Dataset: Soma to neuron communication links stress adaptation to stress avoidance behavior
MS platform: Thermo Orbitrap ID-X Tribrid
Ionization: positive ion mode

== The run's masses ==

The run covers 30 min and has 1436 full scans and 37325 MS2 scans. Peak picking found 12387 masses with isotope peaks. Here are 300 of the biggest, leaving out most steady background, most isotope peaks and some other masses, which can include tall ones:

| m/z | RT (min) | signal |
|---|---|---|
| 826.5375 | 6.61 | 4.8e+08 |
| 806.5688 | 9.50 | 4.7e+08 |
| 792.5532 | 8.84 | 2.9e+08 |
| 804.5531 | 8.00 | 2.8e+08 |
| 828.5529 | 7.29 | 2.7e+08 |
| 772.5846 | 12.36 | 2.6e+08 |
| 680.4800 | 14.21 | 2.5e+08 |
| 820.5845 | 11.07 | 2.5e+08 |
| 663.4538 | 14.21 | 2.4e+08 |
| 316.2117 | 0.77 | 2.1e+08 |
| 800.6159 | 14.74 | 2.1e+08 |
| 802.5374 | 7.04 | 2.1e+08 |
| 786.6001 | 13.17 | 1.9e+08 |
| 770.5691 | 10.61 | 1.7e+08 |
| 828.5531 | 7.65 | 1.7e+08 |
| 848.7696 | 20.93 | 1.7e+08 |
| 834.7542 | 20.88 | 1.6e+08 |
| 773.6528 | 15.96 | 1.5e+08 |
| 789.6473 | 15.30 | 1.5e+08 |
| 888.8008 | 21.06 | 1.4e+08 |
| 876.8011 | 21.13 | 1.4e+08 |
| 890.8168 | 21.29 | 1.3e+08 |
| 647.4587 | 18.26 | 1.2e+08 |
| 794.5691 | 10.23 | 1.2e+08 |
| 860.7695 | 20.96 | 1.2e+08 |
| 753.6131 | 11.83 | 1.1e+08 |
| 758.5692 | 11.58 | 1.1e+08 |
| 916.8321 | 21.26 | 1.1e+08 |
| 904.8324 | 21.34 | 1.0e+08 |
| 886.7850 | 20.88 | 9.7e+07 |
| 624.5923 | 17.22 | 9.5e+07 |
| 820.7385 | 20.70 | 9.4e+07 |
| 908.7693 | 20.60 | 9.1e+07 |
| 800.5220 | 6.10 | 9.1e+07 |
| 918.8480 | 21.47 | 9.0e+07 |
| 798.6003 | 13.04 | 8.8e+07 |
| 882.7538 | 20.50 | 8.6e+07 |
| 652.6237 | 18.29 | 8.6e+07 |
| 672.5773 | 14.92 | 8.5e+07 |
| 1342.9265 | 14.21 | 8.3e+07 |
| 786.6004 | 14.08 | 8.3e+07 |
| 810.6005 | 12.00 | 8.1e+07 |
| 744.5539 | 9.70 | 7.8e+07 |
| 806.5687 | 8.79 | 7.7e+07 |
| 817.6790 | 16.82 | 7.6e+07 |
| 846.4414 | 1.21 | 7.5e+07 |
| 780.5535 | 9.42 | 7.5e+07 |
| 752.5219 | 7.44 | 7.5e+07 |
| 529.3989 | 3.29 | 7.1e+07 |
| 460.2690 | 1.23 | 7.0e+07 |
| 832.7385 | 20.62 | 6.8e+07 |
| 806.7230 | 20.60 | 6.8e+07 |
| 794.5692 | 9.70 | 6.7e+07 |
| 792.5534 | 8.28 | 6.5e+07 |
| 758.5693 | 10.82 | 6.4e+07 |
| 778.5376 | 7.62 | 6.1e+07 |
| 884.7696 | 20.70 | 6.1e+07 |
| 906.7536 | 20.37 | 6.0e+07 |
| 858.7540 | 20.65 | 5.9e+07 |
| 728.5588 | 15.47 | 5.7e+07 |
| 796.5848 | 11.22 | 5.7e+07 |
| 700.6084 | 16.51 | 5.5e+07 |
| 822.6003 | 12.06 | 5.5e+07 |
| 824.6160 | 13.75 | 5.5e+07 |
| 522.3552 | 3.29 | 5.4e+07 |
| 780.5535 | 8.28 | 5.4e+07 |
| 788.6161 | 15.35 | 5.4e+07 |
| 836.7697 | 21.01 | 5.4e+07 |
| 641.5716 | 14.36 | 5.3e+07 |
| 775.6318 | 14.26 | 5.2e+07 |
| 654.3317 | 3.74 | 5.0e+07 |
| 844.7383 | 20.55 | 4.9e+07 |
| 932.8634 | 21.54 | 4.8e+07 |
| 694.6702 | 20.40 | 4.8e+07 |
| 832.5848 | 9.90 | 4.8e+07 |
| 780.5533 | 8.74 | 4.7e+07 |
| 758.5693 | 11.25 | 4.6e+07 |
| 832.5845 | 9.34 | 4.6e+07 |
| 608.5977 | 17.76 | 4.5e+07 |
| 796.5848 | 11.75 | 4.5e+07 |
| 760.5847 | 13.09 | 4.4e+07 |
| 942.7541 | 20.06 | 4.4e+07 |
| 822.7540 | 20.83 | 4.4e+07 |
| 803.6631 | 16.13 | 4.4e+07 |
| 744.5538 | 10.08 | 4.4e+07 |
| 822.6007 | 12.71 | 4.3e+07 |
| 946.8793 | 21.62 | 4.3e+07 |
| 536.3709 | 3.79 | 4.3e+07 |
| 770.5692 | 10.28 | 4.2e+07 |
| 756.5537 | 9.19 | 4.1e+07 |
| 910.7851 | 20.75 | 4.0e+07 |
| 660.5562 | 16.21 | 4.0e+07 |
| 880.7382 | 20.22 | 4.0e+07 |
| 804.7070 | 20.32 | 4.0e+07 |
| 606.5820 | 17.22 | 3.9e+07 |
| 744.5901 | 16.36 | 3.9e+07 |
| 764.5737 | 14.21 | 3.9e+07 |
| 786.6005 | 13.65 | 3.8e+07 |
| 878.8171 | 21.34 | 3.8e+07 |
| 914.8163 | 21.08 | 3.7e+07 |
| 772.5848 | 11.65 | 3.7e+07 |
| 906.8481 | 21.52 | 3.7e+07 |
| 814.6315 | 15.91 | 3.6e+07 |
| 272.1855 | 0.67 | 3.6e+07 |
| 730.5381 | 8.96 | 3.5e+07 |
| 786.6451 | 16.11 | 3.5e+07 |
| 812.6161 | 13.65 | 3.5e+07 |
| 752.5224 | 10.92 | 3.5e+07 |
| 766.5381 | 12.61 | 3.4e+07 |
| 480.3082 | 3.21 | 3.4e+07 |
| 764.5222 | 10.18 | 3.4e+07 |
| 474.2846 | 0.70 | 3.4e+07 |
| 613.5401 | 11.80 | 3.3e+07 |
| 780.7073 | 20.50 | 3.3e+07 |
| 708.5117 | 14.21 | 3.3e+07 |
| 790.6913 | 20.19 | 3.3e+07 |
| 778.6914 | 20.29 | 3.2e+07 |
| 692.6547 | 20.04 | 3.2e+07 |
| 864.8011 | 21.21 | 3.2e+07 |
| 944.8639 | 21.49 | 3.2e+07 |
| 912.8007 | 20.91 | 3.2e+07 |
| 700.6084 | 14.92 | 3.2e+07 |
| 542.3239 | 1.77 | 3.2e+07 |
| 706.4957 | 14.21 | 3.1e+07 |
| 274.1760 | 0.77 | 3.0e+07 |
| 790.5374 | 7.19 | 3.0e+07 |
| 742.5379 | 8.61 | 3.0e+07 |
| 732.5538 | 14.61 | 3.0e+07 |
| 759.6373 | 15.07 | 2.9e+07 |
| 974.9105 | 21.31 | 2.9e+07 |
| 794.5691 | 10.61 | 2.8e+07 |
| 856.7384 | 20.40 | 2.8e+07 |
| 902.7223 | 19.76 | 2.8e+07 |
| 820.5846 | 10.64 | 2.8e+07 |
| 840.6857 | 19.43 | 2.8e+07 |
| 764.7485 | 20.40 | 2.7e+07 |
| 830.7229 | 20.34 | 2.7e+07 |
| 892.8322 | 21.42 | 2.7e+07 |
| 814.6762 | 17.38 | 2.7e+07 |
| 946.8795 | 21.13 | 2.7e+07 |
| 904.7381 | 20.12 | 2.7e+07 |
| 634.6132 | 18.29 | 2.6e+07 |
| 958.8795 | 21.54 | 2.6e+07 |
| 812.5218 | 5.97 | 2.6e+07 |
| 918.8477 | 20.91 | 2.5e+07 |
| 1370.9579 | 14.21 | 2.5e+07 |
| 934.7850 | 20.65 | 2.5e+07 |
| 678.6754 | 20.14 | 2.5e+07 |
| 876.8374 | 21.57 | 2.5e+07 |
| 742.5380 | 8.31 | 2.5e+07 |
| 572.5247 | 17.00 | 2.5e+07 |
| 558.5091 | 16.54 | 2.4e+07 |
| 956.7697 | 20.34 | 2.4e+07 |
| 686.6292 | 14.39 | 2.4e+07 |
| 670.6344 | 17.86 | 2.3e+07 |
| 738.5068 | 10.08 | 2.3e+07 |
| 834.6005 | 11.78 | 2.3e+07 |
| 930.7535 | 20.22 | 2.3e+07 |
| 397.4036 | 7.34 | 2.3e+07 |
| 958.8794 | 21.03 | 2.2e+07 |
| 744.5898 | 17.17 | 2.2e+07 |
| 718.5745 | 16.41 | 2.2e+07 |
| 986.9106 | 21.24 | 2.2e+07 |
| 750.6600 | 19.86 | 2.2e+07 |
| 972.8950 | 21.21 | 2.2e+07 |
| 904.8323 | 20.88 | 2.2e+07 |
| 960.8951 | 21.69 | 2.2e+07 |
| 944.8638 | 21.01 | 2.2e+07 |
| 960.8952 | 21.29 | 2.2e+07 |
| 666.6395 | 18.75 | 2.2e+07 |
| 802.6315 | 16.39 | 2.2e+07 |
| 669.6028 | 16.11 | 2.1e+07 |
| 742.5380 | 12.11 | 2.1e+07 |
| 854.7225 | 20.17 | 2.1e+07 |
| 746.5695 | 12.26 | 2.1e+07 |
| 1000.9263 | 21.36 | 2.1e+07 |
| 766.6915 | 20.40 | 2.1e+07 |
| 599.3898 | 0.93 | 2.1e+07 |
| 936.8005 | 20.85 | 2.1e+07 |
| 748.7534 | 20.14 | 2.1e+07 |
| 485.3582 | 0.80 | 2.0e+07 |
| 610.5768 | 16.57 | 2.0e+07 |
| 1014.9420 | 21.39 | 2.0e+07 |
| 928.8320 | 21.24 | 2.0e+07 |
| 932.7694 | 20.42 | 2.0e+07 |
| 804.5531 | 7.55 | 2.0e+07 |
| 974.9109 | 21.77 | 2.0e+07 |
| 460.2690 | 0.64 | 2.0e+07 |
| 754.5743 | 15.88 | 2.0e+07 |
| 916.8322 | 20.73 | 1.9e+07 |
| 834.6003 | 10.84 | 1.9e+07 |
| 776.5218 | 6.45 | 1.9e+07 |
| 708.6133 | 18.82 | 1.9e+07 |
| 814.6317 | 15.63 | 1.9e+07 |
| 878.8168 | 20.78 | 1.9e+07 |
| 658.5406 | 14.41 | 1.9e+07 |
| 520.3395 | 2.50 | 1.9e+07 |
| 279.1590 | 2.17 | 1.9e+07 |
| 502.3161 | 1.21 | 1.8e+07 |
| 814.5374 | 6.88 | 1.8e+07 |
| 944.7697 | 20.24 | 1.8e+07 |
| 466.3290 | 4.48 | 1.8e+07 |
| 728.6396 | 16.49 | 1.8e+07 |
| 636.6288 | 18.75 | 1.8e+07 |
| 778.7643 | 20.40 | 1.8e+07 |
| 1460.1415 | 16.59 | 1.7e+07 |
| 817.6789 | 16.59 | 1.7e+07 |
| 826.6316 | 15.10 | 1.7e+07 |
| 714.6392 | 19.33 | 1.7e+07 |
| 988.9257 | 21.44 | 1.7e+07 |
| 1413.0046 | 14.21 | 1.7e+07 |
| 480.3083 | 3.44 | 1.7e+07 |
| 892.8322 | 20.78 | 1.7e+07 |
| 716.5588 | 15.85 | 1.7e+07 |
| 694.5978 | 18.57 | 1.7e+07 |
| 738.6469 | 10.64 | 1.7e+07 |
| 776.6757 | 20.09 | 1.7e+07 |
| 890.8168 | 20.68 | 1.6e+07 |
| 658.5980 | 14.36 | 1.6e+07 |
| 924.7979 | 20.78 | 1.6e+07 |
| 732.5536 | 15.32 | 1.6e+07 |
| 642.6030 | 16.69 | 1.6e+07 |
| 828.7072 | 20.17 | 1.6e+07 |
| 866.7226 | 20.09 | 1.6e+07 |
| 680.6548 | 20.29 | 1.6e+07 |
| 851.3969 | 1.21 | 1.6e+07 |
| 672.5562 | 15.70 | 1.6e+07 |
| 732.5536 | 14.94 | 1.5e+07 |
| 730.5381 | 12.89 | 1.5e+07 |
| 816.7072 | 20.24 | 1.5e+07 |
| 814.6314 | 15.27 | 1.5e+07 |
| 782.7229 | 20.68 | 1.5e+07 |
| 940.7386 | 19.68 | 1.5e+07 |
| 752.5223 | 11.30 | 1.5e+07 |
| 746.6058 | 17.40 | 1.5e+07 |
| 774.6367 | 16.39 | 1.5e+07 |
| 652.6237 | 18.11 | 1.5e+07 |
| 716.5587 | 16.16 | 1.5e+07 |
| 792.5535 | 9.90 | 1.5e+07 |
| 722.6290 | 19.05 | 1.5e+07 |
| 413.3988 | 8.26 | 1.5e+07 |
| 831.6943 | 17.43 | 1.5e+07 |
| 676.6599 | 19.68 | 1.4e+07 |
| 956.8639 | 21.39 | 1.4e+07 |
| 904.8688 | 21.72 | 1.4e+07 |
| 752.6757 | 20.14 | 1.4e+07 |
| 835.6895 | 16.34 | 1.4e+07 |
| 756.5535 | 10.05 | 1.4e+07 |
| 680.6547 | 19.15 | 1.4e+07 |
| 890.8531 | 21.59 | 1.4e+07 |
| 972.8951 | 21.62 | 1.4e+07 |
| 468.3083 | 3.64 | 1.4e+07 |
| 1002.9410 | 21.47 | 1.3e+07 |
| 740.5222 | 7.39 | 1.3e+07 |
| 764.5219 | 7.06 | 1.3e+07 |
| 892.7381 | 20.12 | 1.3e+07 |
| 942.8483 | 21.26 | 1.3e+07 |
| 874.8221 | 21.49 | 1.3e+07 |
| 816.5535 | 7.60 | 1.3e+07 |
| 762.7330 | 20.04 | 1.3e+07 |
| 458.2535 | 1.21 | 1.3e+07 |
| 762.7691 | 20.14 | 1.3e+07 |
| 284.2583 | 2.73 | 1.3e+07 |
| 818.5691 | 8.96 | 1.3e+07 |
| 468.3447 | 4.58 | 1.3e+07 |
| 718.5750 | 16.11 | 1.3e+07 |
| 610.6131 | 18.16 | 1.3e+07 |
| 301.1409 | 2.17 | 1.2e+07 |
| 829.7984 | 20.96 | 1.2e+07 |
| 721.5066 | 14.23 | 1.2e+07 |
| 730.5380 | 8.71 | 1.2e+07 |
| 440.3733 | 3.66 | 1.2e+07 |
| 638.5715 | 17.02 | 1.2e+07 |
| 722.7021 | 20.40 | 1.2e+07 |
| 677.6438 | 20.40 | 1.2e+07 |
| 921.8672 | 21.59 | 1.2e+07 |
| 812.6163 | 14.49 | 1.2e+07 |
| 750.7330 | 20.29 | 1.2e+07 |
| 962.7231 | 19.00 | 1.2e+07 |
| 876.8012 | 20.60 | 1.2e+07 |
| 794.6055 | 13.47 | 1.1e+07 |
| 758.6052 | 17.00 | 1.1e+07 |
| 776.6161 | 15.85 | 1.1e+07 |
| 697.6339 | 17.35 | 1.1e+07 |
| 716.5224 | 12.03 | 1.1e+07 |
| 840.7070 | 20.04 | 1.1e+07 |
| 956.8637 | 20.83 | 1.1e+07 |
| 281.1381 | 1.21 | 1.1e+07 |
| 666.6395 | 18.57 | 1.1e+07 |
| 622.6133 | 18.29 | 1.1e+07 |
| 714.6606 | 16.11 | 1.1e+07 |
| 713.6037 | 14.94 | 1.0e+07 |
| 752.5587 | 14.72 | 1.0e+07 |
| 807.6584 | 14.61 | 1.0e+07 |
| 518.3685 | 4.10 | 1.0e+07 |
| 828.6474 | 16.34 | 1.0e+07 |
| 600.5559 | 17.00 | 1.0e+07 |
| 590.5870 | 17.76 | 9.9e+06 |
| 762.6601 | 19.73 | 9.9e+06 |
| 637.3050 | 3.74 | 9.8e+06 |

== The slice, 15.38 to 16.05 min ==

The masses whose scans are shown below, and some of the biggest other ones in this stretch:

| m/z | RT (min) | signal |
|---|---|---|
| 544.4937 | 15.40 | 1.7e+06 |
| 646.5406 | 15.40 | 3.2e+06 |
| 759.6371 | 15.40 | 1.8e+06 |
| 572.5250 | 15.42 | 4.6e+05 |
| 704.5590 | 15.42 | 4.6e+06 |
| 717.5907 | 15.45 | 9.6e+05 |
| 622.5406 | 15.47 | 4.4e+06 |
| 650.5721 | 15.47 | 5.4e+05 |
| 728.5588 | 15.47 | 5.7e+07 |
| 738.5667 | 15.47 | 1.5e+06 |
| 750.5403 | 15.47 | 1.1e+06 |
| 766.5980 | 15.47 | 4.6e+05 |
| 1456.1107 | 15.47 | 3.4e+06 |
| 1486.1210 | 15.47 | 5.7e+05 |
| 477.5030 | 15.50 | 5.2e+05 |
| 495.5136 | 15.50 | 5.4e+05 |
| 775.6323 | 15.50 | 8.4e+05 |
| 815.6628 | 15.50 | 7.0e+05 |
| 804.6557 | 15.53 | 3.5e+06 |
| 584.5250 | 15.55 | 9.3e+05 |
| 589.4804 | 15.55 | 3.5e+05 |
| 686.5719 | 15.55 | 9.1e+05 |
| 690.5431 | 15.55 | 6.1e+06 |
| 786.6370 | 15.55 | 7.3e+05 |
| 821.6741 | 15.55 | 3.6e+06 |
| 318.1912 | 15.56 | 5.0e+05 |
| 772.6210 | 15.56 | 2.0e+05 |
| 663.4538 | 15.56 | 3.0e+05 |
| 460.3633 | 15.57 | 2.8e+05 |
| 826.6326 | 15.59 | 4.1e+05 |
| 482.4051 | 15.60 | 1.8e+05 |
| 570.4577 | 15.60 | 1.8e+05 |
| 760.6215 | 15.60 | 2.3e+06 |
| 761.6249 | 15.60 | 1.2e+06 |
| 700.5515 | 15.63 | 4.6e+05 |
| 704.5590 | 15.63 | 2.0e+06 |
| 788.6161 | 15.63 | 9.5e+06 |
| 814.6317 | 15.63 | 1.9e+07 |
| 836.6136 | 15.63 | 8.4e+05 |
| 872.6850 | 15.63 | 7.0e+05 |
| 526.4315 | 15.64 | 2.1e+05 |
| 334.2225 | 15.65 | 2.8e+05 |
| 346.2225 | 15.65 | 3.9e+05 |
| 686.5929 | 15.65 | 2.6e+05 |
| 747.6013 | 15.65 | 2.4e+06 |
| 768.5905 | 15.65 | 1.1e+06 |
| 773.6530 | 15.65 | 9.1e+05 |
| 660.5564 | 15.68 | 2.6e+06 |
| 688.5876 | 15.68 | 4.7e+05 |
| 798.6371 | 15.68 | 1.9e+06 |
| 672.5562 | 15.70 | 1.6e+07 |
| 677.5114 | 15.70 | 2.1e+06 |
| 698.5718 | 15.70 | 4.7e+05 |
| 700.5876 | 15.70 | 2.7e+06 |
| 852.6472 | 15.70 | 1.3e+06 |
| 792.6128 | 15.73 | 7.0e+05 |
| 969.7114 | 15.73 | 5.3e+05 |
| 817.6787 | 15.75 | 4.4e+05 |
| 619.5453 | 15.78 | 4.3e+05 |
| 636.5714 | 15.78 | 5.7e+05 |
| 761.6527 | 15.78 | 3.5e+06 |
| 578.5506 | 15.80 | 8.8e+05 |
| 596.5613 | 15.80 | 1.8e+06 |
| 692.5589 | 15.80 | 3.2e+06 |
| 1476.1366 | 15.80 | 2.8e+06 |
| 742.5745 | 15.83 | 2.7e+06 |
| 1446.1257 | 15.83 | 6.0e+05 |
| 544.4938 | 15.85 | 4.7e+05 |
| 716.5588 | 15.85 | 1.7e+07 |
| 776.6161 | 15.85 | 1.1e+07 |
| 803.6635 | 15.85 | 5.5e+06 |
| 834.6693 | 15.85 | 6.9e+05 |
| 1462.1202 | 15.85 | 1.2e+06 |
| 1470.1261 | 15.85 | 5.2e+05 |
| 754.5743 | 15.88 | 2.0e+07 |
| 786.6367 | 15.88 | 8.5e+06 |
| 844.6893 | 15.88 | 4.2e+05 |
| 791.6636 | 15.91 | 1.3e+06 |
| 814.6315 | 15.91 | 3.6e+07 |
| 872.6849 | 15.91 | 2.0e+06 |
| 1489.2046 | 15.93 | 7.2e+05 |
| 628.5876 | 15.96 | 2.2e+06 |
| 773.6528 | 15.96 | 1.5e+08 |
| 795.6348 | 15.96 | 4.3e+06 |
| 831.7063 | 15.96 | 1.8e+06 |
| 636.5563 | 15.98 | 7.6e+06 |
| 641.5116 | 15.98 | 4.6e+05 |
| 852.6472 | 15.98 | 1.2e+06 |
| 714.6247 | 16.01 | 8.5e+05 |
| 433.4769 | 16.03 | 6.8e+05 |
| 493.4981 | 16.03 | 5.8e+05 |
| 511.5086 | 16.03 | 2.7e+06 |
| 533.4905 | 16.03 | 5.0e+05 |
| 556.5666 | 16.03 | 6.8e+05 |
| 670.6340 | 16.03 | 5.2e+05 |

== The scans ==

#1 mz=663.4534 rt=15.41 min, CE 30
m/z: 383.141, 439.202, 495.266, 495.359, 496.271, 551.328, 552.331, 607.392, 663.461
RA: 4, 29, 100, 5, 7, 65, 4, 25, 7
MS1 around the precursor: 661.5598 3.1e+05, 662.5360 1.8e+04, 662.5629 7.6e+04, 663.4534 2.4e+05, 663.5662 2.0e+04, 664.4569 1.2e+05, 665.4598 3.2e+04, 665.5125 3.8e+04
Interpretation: Neutral formula C42H63O4P ([M+H]+); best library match Tris(2,4-di-tert-butylphenyl)phosphate, SMILES CC(C)(C)c1ccc(OP(=O)(Oc2ccc(C(C)(C)C)cc2C(C)(C)C)Oc2ccc(C(C)(C)C)cc2C(C)(C)C)c(C(C)(C)C)c1.
Assigned peaks:
- 439.202 = C26H32O4P+
- 495.266 = C30H40O4P+
- 551.328 = C34H48O4P+

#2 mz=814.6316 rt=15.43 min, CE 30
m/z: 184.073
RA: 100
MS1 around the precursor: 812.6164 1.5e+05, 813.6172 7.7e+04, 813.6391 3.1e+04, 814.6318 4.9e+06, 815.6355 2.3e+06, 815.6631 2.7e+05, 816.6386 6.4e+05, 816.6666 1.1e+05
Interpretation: Ion C46H89NO8P+, likely [M+H]+ of C46H88NO8P; structure open.
Assigned peaks:
- 184.073 = C5H15NO4P+

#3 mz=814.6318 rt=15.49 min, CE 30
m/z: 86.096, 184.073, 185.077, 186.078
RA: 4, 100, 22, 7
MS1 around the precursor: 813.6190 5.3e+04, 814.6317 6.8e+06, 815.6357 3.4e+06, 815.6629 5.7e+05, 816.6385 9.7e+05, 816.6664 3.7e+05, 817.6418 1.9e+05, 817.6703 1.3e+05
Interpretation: Fragments are those of a phosphatidylcholine. Mass fits PC 38:2, C46H88NO8P, as [M+H]+. Sum composition; the individual chains are not resolved.
Assigned peaks:
- 184.073 = C5H15NO4P+

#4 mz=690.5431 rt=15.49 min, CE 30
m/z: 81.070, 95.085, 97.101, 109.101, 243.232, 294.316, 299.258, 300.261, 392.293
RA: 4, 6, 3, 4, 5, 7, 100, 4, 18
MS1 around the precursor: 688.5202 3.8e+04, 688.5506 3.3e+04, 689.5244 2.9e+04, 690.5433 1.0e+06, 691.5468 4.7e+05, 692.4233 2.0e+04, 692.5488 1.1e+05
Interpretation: Ion C38H77NO7P+, likely [M+H]+ of C38H76NO7P; structure open.
Assigned peaks:
- 95.085 = C7H11+
- 243.232 = C15H31O2+
- 294.316 = C20H40N+
- 299.258 = C18H35O3+
- 392.293 = C20H43NO4P+

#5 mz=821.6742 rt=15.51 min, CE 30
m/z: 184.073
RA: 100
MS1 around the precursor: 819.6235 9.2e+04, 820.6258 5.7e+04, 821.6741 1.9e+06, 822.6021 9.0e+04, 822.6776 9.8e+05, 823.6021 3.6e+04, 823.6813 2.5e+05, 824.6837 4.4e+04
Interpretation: Composition C45H94N2O8P+; not identified further. Class: Glycerophospholipids.
Assigned peaks:
- 184.073 = C5H15NO4P+

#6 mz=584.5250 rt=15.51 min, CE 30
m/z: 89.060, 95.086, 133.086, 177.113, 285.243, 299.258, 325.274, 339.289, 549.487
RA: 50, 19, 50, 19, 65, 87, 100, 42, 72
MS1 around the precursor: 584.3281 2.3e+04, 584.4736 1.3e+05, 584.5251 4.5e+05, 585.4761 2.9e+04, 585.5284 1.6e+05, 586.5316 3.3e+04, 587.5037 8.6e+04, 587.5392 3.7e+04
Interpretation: diacylglycerol; DG 32:1; C35H66O5; [M+NH4]+.
Assigned peaks:
- 95.086 = C7H11+
- 285.243 = C17H33O3+
- 299.258 = C18H35O3+
- 325.274 = C20H37O3+
- 339.289 = C21H39O3+
- 549.487 = C35H65O4+ loss of H2O + NH3

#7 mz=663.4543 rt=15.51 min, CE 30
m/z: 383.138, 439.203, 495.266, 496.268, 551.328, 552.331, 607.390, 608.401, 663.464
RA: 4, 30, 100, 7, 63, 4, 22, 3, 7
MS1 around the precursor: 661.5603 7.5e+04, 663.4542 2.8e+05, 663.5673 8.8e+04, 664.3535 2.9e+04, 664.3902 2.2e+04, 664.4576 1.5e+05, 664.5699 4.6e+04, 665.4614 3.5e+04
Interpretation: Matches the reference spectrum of Tris(2,4-di-tert-butylphenyl)phosphate. Formula C42H63O4P, ion [M+H]+, structure CC(C)(C)c1ccc(OP(=O)(Oc2ccc(C(C)(C)C)cc2C(C)(C)C)Oc2ccc(C(C)(C)C)cc2C(C)(C)C)c(C(C)(C)C)c1.
Assigned peaks:
- 439.203 = C26H32O4P+
- 495.266 = C30H40O4P+
- 551.328 = C34H48O4P+
- 607.390 = C38H56O4P+ loss of C4H8

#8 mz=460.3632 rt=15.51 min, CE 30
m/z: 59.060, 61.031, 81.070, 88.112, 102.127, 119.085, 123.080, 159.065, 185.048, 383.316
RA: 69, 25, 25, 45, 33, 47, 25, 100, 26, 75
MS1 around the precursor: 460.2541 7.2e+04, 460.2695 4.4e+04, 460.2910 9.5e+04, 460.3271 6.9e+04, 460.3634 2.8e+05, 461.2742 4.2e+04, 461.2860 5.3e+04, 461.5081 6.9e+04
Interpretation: Composition C25H50NO6+; not identified further.
Assigned peaks:
- 81.070 = C6H9+
- 119.085 = C9H11+
- 123.080 = C8H11O+
- 159.065 = C7H11O4+

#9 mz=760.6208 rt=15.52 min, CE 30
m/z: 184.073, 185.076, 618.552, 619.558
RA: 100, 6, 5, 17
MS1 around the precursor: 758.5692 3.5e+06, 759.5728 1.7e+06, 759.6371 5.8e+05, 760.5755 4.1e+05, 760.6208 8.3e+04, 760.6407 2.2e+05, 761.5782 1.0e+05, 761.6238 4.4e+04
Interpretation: Ion C43H87NO7P+, likely [M+H]+ of C43H86NO7P; structure open.
Assigned peaks:
- 184.073 = C5H15NO4P+

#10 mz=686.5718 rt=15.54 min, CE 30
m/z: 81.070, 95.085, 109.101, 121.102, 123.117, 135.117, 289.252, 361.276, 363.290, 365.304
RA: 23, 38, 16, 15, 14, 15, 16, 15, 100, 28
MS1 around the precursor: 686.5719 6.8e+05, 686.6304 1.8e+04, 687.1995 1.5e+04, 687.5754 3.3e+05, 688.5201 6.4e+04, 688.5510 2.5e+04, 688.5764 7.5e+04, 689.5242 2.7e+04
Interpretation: Ion formula probably C43H76NO5+.
Assigned peaks:
- 81.070 = C6H9+
- 95.085 = C7H11+
- 109.101 = C8H13+
- 121.102 = C9H13+
- 123.117 = C9H15+
- 135.117 = C10H15+
- 289.252 = C20H33O+
- 361.276 = C26H35N+•
- 363.290 = C23H39O3+
- 365.304 = C23H41O3+

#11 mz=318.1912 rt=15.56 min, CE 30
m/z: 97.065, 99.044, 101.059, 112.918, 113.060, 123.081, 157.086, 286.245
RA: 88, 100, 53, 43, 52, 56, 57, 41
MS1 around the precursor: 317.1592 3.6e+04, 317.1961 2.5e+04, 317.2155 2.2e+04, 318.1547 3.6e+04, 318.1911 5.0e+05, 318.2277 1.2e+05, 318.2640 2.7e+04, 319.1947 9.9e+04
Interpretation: Ion formula probably C15H28NO6+.
Assigned peaks:
- 97.065 = C6H9O+
- 99.044 = C5H7O2+
- 101.059 = C5H9O2+
- 113.060 = C6H9O2+
- 123.081 = C8H11O+
- 157.086 = C8H13O3+

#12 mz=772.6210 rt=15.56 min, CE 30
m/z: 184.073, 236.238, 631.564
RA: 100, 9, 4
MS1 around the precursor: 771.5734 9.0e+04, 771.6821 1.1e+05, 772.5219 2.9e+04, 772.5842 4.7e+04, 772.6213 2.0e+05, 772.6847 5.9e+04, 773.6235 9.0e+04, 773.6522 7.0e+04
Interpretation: Level 3: PC O-36:2 | C44H86NO7P | [M+H]+.
Assigned peaks:
- 184.073 = C5H15NO4P+

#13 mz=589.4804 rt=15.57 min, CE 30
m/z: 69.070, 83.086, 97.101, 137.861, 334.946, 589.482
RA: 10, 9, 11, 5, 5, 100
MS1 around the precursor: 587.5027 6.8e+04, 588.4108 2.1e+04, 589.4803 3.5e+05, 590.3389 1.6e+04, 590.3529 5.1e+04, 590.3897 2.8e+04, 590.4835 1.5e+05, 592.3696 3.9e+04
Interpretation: Comes out with scan 6, and the two masses fit one molecule, C35H66O5, as [M+NH4]+ there and [M+Na]+ here. So this ion is probably C35H66NaO5+.
Assigned peaks:
- 69.070 = C5H9+
- 83.086 = C6H11+
- 97.101 = C7H13+
- 589.482 = C35H66NaO5+ precursor

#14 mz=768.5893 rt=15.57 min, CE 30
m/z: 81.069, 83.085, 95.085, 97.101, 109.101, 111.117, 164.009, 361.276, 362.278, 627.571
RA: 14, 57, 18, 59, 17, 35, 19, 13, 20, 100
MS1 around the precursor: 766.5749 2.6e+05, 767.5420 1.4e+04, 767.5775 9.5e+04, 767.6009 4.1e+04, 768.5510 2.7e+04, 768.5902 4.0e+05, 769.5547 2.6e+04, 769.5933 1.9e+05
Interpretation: Composition C44H83NO7P+; not identified further.
Assigned peaks:
- 81.069 = C6H9+
- 83.085 = C6H11+
- 95.085 = C7H11+
- 97.101 = C7H13+
- 109.101 = C8H13+
- 111.117 = C8H15+
- 361.276 = C26H35N+•
- 627.571 = C42H75O3+

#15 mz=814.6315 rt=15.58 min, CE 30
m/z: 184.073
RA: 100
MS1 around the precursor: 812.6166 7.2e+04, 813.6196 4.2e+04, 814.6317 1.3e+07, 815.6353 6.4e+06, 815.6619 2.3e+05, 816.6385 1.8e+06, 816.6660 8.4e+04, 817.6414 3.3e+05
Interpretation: Ion C46H89NO8P+, likely [M+H]+ of C46H88NO8P; structure open.
Assigned peaks:
- 184.073 = C5H15NO4P+

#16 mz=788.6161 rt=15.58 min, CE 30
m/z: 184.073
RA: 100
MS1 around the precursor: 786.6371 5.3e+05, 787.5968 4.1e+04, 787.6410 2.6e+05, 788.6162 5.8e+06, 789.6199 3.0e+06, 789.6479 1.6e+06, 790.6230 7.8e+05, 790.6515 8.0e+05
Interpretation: Ion C44H87NO8P+, likely [M+H]+ of C44H86NO8P; structure open. Class: Glycerophospholipids.
Assigned peaks:
- 184.073 = C5H15NO4P+

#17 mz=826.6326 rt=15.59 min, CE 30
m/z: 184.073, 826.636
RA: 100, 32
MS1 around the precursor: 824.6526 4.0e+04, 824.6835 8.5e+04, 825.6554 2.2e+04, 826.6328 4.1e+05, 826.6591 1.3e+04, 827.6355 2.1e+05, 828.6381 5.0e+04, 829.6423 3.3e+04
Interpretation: Ion C47H89NO8P+, likely [M+H]+ of C47H88NO8P; structure open.
Assigned peaks:
- 184.073 = C5H15NO4P+
- 826.636 = C47H89NO8P+ precursor

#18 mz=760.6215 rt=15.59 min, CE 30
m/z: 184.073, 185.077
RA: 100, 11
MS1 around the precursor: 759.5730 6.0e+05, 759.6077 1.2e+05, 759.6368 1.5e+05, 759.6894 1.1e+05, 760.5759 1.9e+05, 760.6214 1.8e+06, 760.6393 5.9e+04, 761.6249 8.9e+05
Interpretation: [M+H]+ of PC O-35:1, C43H86NO7P (rule-based lipid annotation). Sum composition; the individual chains are not resolved.
Assigned peaks:
- 184.073 = C5H15NO4P+

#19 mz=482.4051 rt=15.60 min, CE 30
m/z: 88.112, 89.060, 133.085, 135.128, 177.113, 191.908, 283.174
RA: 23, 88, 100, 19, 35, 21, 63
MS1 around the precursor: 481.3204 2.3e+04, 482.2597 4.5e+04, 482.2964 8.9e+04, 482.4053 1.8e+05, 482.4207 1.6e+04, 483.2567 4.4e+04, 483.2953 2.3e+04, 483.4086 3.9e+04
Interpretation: Composition C25H56NO7+; not identified further.
Assigned peaks:
- 283.174 = C12H27O7+

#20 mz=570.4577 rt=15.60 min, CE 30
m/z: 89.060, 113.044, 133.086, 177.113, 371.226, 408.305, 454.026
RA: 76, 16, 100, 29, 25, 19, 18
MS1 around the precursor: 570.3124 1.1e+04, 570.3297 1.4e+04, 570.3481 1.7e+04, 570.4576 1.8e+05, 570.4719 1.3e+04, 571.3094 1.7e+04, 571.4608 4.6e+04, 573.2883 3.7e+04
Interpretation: Ion C29H64NO9+, likely [M+NH4]+ of C29H60O9; structure open. Class: Organooxygen compounds.
Assigned peaks:
- 89.060 = C4H9O2+
- 133.086 = C6H13O3+
- 371.226 = C16H35O9+
Ranked candidates for C29H60O9 [M+NH4]+:
- 0.26 CCCCCCCCCCCC(C)OCCOCCOCCOCCOCCOCCOCCOCCO
- 0.14 CCCCCCCCCCCCCOCCOCCOCCOCCOCCOCCOCCOCCO
- 0.04 CCCCCCCCCCC(CC)OCCOCCOCCOCCOCCOCCOCCOCCO (in silico)
- 0.03 CCCCCCC(CCCCCC)OCCOCCOCCOCCOCCOCCOCCOCCO (in silico)
- 0.53 not listed

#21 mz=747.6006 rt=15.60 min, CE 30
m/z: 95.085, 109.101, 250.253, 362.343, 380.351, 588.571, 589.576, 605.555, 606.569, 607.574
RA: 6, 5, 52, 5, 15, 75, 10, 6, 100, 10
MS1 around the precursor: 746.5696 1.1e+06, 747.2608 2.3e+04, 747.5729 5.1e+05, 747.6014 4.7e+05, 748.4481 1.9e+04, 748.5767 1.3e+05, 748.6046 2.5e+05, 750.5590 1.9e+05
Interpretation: Ion C41H84N2O7P+, likely [M+H]+ of C41H83N2O7P; structure open. Class: Organic phosphoric acids and derivatives.
Assigned peaks:
- 95.085 = C7H11+
- 109.101 = C8H13+
- 250.253 = C17H32N+
- 380.351 = C24H46NO2+
- 588.571 = C39H74NO2+

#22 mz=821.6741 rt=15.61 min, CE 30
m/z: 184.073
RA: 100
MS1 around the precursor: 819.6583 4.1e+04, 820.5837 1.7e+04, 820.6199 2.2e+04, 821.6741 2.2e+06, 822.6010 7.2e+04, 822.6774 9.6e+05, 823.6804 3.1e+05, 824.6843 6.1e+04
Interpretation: Composition C45H94N2O8P+; not identified further.
Assigned peaks:
- 184.073 = C5H15NO4P+

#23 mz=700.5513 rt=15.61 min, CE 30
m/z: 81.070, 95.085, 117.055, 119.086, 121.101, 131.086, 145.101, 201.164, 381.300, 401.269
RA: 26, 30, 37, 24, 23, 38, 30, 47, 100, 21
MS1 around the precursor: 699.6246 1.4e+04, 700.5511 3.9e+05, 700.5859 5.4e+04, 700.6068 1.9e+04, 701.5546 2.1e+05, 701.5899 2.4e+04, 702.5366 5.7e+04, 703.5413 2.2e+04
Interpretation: Ion formula probably C43H74NO6+.
Assigned peaks:
- 81.070 = C6H9+
- 95.085 = C7H11+
- 117.055 = C5H9O3+
- 119.086 = C9H11+
- 121.101 = C9H13+
- 131.086 = C10H11+
- 145.101 = C11H13+
- 201.164 = C15H21+
- 381.300 = C23H41O4+
- 401.269 = C25H37O4+

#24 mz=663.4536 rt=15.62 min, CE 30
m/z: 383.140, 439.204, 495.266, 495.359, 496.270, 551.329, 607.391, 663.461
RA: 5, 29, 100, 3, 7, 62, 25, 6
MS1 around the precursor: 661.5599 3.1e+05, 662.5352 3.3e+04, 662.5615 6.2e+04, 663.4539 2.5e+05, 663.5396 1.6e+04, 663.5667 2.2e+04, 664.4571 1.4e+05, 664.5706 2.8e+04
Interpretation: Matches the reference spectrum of Tris(2,4-di-tert-butylphenyl)phosphate. Formula C42H63O4P, ion [M+H]+, structure CC(C)(C)c1ccc(OP(=O)(Oc2ccc(C(C)(C)C)cc2C(C)(C)C)Oc2ccc(C(C)(C)C)cc2C(C)(C)C)c(C(C)(C)C)c1.
Assigned peaks:
- 383.140 = C22H24O4P+
- 495.266 = C30H40O4P+
- 551.329 = C34H48O4P+
- 607.391 = C38H56O4P+ loss of C4H8

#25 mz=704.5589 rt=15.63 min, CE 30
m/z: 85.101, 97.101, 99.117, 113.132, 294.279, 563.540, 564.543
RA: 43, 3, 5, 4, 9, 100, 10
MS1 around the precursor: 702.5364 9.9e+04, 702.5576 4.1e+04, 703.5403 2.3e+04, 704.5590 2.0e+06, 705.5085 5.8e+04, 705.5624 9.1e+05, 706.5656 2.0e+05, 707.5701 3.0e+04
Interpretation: Composition C39H79NO7P+; not identified further. Class: Glycerophospholipids.
Assigned peaks:
- 85.101 = C6H13+
- 99.117 = C7H15+
- 294.279 = C19H36NO+
- 563.540 = C37H71O3+

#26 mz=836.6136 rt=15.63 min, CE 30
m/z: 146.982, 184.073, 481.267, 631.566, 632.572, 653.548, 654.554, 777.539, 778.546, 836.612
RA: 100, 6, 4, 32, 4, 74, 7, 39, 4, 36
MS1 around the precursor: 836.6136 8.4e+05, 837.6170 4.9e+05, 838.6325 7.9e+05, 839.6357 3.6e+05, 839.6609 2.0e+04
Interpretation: Lipid PC 38:2 (C46H88NO8P, [M+Na]+); chains and positions are not fixed. This ion alone may not settle the call.
Assigned peaks:
- 146.982 = C2H5NaO4P+
- 481.267 = C24H43NaO6P+
- 631.566 = C41H75O4+
- 777.539 = C43H79NaO8P+ loss of C3H9N
- 836.612 = C46H88NNaO8P+ precursor

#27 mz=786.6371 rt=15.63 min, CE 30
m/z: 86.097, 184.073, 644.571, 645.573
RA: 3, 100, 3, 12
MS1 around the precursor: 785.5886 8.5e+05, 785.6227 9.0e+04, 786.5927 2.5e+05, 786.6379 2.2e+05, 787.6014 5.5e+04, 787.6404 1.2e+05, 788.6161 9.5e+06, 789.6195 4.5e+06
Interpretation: Ion C45H89NO7P+, likely [M+H]+ of C45H88NO7P; structure open.
Assigned peaks:
- 184.073 = C5H15NO4P+

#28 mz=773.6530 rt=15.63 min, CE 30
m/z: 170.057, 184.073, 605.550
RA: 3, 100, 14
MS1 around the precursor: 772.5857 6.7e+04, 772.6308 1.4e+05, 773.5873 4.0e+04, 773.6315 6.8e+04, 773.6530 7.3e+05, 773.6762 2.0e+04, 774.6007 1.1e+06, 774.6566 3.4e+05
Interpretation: Lipid: SM 39:1;O2 (C44H89N2O6P, [M+H]+). Only the total of carbons and double bonds is known.
Assigned peaks:
- 184.073 = C5H15NO4P+

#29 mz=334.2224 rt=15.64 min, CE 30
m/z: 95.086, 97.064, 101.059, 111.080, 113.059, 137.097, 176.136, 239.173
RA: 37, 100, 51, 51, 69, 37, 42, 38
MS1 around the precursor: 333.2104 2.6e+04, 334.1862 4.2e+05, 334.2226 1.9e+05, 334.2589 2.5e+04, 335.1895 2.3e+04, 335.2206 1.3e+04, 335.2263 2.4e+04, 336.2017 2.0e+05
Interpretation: Composition C16H32NO6+; not identified further.
Assigned peaks:
- 95.086 = C7H11+
- 97.064 = C6H9O+
- 101.059 = C5H9O2+
- 111.080 = C7H11O+
- 113.059 = C6H9O2+
- 137.097 = C9H13O+

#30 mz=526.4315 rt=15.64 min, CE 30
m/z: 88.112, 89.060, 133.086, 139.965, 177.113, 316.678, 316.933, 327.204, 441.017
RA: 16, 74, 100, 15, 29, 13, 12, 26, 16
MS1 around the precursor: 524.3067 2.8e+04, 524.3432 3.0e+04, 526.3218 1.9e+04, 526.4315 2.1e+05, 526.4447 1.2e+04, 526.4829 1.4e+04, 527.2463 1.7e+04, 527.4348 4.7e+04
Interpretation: Ion C27H60NO8+, likely [M+NH4]+ of C27H56O8; structure open.
Ranked candidates for C27H56O8 [M+NH4]+:
- 0.19 CCCCCCCCCCCCCOCCOCCOCCOCCOCCOCCOCCO
- 0.10 CCCCCCCCCCCC(C)OCCOCCOCCOCCOCCOCCOCCO (in silico)
- 0.71 not listed

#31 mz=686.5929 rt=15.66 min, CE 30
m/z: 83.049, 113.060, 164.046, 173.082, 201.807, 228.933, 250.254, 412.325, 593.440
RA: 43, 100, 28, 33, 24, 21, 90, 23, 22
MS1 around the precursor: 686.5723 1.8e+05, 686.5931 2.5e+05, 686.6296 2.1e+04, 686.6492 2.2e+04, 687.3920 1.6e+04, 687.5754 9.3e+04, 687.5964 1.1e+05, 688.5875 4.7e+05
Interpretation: Fragments with one fitting formula: 173.082 C9H9N4+, 113.060 C6H9O2+, 83.049 C5H7O+. The spectrum may be mixed.

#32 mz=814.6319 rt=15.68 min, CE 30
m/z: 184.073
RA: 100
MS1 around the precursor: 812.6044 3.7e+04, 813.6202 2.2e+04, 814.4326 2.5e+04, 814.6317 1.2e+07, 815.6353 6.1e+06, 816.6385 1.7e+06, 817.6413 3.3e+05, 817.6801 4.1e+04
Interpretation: Ion C46H89NO8P+, likely [M+H]+ of C46H88NO8P; structure open. Class: Glycerophospholipids.
Assigned peaks:
- 184.073 = C5H15NO4P+

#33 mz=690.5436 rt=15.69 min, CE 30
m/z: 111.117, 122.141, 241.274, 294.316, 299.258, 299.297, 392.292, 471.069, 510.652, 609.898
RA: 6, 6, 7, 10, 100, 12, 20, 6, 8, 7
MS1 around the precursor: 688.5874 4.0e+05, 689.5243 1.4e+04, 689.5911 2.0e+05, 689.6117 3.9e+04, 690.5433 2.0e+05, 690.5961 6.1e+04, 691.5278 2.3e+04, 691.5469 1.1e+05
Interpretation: Ion C38H77NO7P+, likely [M+H]+ of C38H76NO7P; structure open. Class: Glycerophospholipids.
Assigned peaks:
- 111.117 = C8H15+
- 299.258 = C18H35O3+
- 392.292 = C20H43NO4P+

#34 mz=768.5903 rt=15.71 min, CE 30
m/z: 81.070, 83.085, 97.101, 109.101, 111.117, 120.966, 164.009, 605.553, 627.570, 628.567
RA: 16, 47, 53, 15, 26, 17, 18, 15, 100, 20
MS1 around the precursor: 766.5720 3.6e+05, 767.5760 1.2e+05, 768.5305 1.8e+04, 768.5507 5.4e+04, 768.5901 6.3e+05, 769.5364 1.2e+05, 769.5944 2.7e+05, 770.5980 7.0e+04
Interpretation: Composition C44H83NO7P+; not identified further.
Assigned peaks:
- 81.070 = C6H9+
- 83.085 = C6H11+
- 97.101 = C7H13+
- 109.101 = C8H13+
- 111.117 = C8H15+
- 605.553 = C42H71NO+•
- 627.570 = C42H75O3+
- 628.567 = C41H74NO3+

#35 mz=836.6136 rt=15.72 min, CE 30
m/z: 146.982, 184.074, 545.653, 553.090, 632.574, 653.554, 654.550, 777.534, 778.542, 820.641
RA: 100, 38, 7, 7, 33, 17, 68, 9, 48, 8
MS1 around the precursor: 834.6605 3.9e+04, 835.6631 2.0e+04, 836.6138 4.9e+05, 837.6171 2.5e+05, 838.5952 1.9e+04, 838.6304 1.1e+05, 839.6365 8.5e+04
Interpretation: Lipid PC 38:2 (C46H88NO8P, [M+Na]+); chains and positions are not fixed. This ion alone may not settle the call.
Assigned peaks:
- 146.982 = C2H5NaO4P+

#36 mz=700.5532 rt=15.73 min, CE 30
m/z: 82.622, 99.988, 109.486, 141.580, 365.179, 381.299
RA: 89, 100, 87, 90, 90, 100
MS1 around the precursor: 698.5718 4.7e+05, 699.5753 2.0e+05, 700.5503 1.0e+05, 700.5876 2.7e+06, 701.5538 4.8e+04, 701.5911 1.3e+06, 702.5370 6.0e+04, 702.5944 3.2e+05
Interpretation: Ion formula probably C43H74NO6+. This scan alone may not settle the call. Much of the strong signal is not assigned to this ion. The spectrum may be mixed.

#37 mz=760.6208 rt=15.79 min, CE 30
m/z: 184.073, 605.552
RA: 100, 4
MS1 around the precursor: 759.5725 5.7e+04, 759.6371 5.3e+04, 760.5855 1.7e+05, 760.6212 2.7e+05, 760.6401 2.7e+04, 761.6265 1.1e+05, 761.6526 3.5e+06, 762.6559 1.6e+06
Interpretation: Lipid PC O-35:1 (C43H86NO7P, [M+H]+); chains and positions are not fixed.
Assigned peaks:
- 184.073 = C5H15NO4P+

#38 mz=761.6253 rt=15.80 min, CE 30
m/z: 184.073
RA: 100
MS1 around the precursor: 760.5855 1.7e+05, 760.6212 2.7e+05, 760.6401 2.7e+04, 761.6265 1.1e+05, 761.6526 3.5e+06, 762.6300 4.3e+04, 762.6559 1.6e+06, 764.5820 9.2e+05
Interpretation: Probably PC O-35:1, C43H86NO7P, as [M+H]+. The selected precursor is its M+1 isotope peak. The spectrum may be mixed.

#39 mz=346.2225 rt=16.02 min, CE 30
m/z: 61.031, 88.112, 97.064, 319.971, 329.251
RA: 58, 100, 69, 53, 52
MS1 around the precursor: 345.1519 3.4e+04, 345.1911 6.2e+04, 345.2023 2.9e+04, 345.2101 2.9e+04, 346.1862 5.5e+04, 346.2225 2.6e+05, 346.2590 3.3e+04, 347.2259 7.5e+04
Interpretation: Ion formula probably C17H32NO6+. This scan alone may not settle the call.
Assigned peaks:
- 88.112 = C5H14N+
- 97.064 = C6H9O+
Ranked candidates for C17H28O6 [M+NH4]+:
- 0.11 C=CC(=O)OCCCOCC(C)(C)COCCCOC(=O)C=C
- 0.89 not listed

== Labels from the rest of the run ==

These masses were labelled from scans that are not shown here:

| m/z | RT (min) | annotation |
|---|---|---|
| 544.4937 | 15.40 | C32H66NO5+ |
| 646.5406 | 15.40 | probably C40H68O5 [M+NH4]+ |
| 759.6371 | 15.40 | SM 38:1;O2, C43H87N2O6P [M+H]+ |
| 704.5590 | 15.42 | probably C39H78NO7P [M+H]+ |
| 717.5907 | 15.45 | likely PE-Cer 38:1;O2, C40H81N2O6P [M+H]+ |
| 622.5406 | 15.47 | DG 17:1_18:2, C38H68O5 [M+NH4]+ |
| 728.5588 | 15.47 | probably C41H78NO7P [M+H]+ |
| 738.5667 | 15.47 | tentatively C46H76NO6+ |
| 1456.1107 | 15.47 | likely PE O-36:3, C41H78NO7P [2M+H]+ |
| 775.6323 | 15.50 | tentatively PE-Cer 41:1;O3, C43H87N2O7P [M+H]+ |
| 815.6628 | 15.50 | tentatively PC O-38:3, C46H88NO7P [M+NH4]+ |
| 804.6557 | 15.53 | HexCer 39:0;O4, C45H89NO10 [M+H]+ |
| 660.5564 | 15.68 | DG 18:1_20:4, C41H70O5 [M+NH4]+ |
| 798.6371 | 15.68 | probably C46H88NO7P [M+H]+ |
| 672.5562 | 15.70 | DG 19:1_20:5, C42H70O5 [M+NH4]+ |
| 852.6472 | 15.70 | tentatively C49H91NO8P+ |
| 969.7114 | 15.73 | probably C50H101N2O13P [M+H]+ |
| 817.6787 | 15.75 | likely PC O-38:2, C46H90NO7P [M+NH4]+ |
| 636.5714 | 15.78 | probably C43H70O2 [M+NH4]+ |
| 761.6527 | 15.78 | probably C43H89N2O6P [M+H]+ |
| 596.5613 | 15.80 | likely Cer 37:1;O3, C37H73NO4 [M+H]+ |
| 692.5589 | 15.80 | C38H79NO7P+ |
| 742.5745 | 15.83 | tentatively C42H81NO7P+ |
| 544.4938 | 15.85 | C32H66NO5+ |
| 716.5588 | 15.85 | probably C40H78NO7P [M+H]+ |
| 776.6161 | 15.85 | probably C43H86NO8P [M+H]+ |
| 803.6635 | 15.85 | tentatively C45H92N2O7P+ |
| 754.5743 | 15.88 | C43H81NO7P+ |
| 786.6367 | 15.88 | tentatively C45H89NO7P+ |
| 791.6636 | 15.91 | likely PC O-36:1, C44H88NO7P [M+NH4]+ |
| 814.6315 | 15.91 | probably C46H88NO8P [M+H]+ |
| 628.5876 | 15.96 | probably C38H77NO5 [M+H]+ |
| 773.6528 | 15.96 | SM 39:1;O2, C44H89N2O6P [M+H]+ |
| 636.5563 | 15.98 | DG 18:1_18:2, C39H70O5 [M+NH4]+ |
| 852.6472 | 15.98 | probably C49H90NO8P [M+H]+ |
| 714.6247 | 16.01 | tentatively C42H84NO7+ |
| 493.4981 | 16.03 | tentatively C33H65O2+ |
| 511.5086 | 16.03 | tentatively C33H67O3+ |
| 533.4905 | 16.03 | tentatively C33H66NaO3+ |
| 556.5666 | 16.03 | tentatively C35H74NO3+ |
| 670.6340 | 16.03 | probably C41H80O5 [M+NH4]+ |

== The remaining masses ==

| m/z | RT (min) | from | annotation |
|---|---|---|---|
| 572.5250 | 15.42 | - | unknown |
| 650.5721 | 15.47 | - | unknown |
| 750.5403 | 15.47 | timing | probably [M+Na]+ of the molecule that gives 728.5588 (C41H78NO7P) |
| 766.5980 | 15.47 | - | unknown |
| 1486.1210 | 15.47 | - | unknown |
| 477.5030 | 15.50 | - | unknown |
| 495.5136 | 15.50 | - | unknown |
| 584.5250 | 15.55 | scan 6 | DG 32:1, C35H66O5 [M+NH4]+ |
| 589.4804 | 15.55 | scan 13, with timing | probably [M+Na]+ of the molecule that gives 584.5250 (DG 32:1) |
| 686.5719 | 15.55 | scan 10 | tentatively C43H76NO5+ |
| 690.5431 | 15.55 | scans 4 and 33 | probably C38H76NO7P [M+H]+ |
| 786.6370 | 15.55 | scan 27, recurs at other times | probably C45H88NO7P [M+H]+ (perhaps background, or a peak's tail) |
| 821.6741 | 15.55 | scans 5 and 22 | C45H94N2O8P+ |
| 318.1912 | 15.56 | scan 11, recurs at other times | tentatively C15H28NO6+ (perhaps background, or a peak's tail) |
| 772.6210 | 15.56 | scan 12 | PC O-36:2, C44H86NO7P [M+H]+ |
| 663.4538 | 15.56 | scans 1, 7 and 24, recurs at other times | putatively Tris(2,4-di-tert-butylphenyl)phosphate, C42H63O4P [M+H]+, usually a lab contaminant (perhaps background, or a peak's tail) |
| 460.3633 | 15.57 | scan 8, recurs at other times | C25H50NO6+ (perhaps background, or a peak's tail) |
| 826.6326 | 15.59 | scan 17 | probably C47H88NO8P [M+H]+ |
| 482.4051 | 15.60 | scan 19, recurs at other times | C25H56NO7+ (perhaps background, or a peak's tail) |
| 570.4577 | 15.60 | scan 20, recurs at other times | probably C29H60O9 [M+NH4]+ (perhaps background, or a peak's tail) |
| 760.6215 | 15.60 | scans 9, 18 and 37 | PC O-35:1, C43H86NO7P [M+H]+ |
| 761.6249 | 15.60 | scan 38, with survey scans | probably an isotope peak of 760.6215 |
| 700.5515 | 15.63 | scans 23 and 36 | tentatively C43H74NO6+ |
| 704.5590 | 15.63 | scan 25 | C39H79NO7P+ |
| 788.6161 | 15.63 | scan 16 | probably C44H86NO8P [M+H]+ |
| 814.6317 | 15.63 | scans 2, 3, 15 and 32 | PC 38:2, C46H88NO8P [M+H]+ |
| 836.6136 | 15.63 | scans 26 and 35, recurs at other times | likely PC 38:2, C46H88NO8P [M+Na]+ (perhaps background, or a peak's tail) |
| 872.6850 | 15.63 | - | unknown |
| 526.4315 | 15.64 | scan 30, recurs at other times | probably C27H56O8 [M+NH4]+ (perhaps background, or a peak's tail) |
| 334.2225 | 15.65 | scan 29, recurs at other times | C16H32NO6+ (perhaps background, or a peak's tail) |
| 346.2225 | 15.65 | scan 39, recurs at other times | tentatively C17H32NO6+ (perhaps background, or a peak's tail) |
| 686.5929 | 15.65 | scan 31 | unknown |
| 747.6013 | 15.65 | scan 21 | probably C41H83N2O7P [M+H]+ |
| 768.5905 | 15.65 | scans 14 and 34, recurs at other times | C44H83NO7P+ (perhaps background, or a peak's tail) |
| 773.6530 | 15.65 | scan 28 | SM 39:1;O2, C44H89N2O6P [M+H]+ |
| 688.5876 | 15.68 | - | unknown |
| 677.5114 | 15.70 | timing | probably [M+Na]+ of the molecule that gives 672.5562 (DG 19:1_20:5) |
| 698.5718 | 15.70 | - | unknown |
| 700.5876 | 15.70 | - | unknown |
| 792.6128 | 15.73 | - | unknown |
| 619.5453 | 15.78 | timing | probably [M+H]+ of the molecule that gives 636.5714 (C43H70O2) |
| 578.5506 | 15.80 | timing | probably [M+H-H2O]+ of the molecule that gives 596.5613 (likely Cer 37:1;O3) |
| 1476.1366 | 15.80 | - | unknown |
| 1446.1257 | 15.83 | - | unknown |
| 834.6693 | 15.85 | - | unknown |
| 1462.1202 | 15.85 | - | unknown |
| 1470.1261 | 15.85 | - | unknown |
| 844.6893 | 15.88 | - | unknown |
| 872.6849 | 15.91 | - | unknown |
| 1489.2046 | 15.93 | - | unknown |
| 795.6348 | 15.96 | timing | probably [M+Na]+ of the molecule that gives 773.6528 (SM 39:1;O2) |
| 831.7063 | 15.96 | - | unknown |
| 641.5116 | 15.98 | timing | probably [M+Na]+ of the molecule that gives 636.5563 (DG 18:1_18:2) |
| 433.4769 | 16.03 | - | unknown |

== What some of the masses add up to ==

- At 15.47 min, 2 masses probably come from one molecule, C41H78NO7P: 728.5588 [M+H]+ and 750.5403 [M+Na]+.
- At 15.55 min, 2 masses probably come from one molecule, DG 32:1 (C35H66O5): 584.5250 [M+NH4]+ and 589.4804 [M+Na]+.
- At 15.70 min, 2 masses probably come from one molecule, DG 19:1_20:5 (C42H70O5): 672.5562 [M+NH4]+ and 677.5114 [M+Na]+.
- At 15.78 min, 2 masses probably come from one molecule, C43H70O2: 636.5714 [M+NH4]+ and 619.5453 [M+H]+.
- At 15.80 min, 2 masses probably come from one molecule, likely Cer 37:1;O3 (C37H73NO4): 596.5613 [M+H]+ and 578.5506 [M+H-H2O]+.
- At 15.96 min, 2 masses probably come from one molecule, SM 39:1;O2 (C44H89N2O6P): 773.6528 [M+H]+ and 795.6348 [M+Na]+.
- At 15.98 min, 2 masses probably come from one molecule, DG 18:1_18:2 (C39H70O5): 636.5563 [M+NH4]+ and 641.5116 [M+Na]+.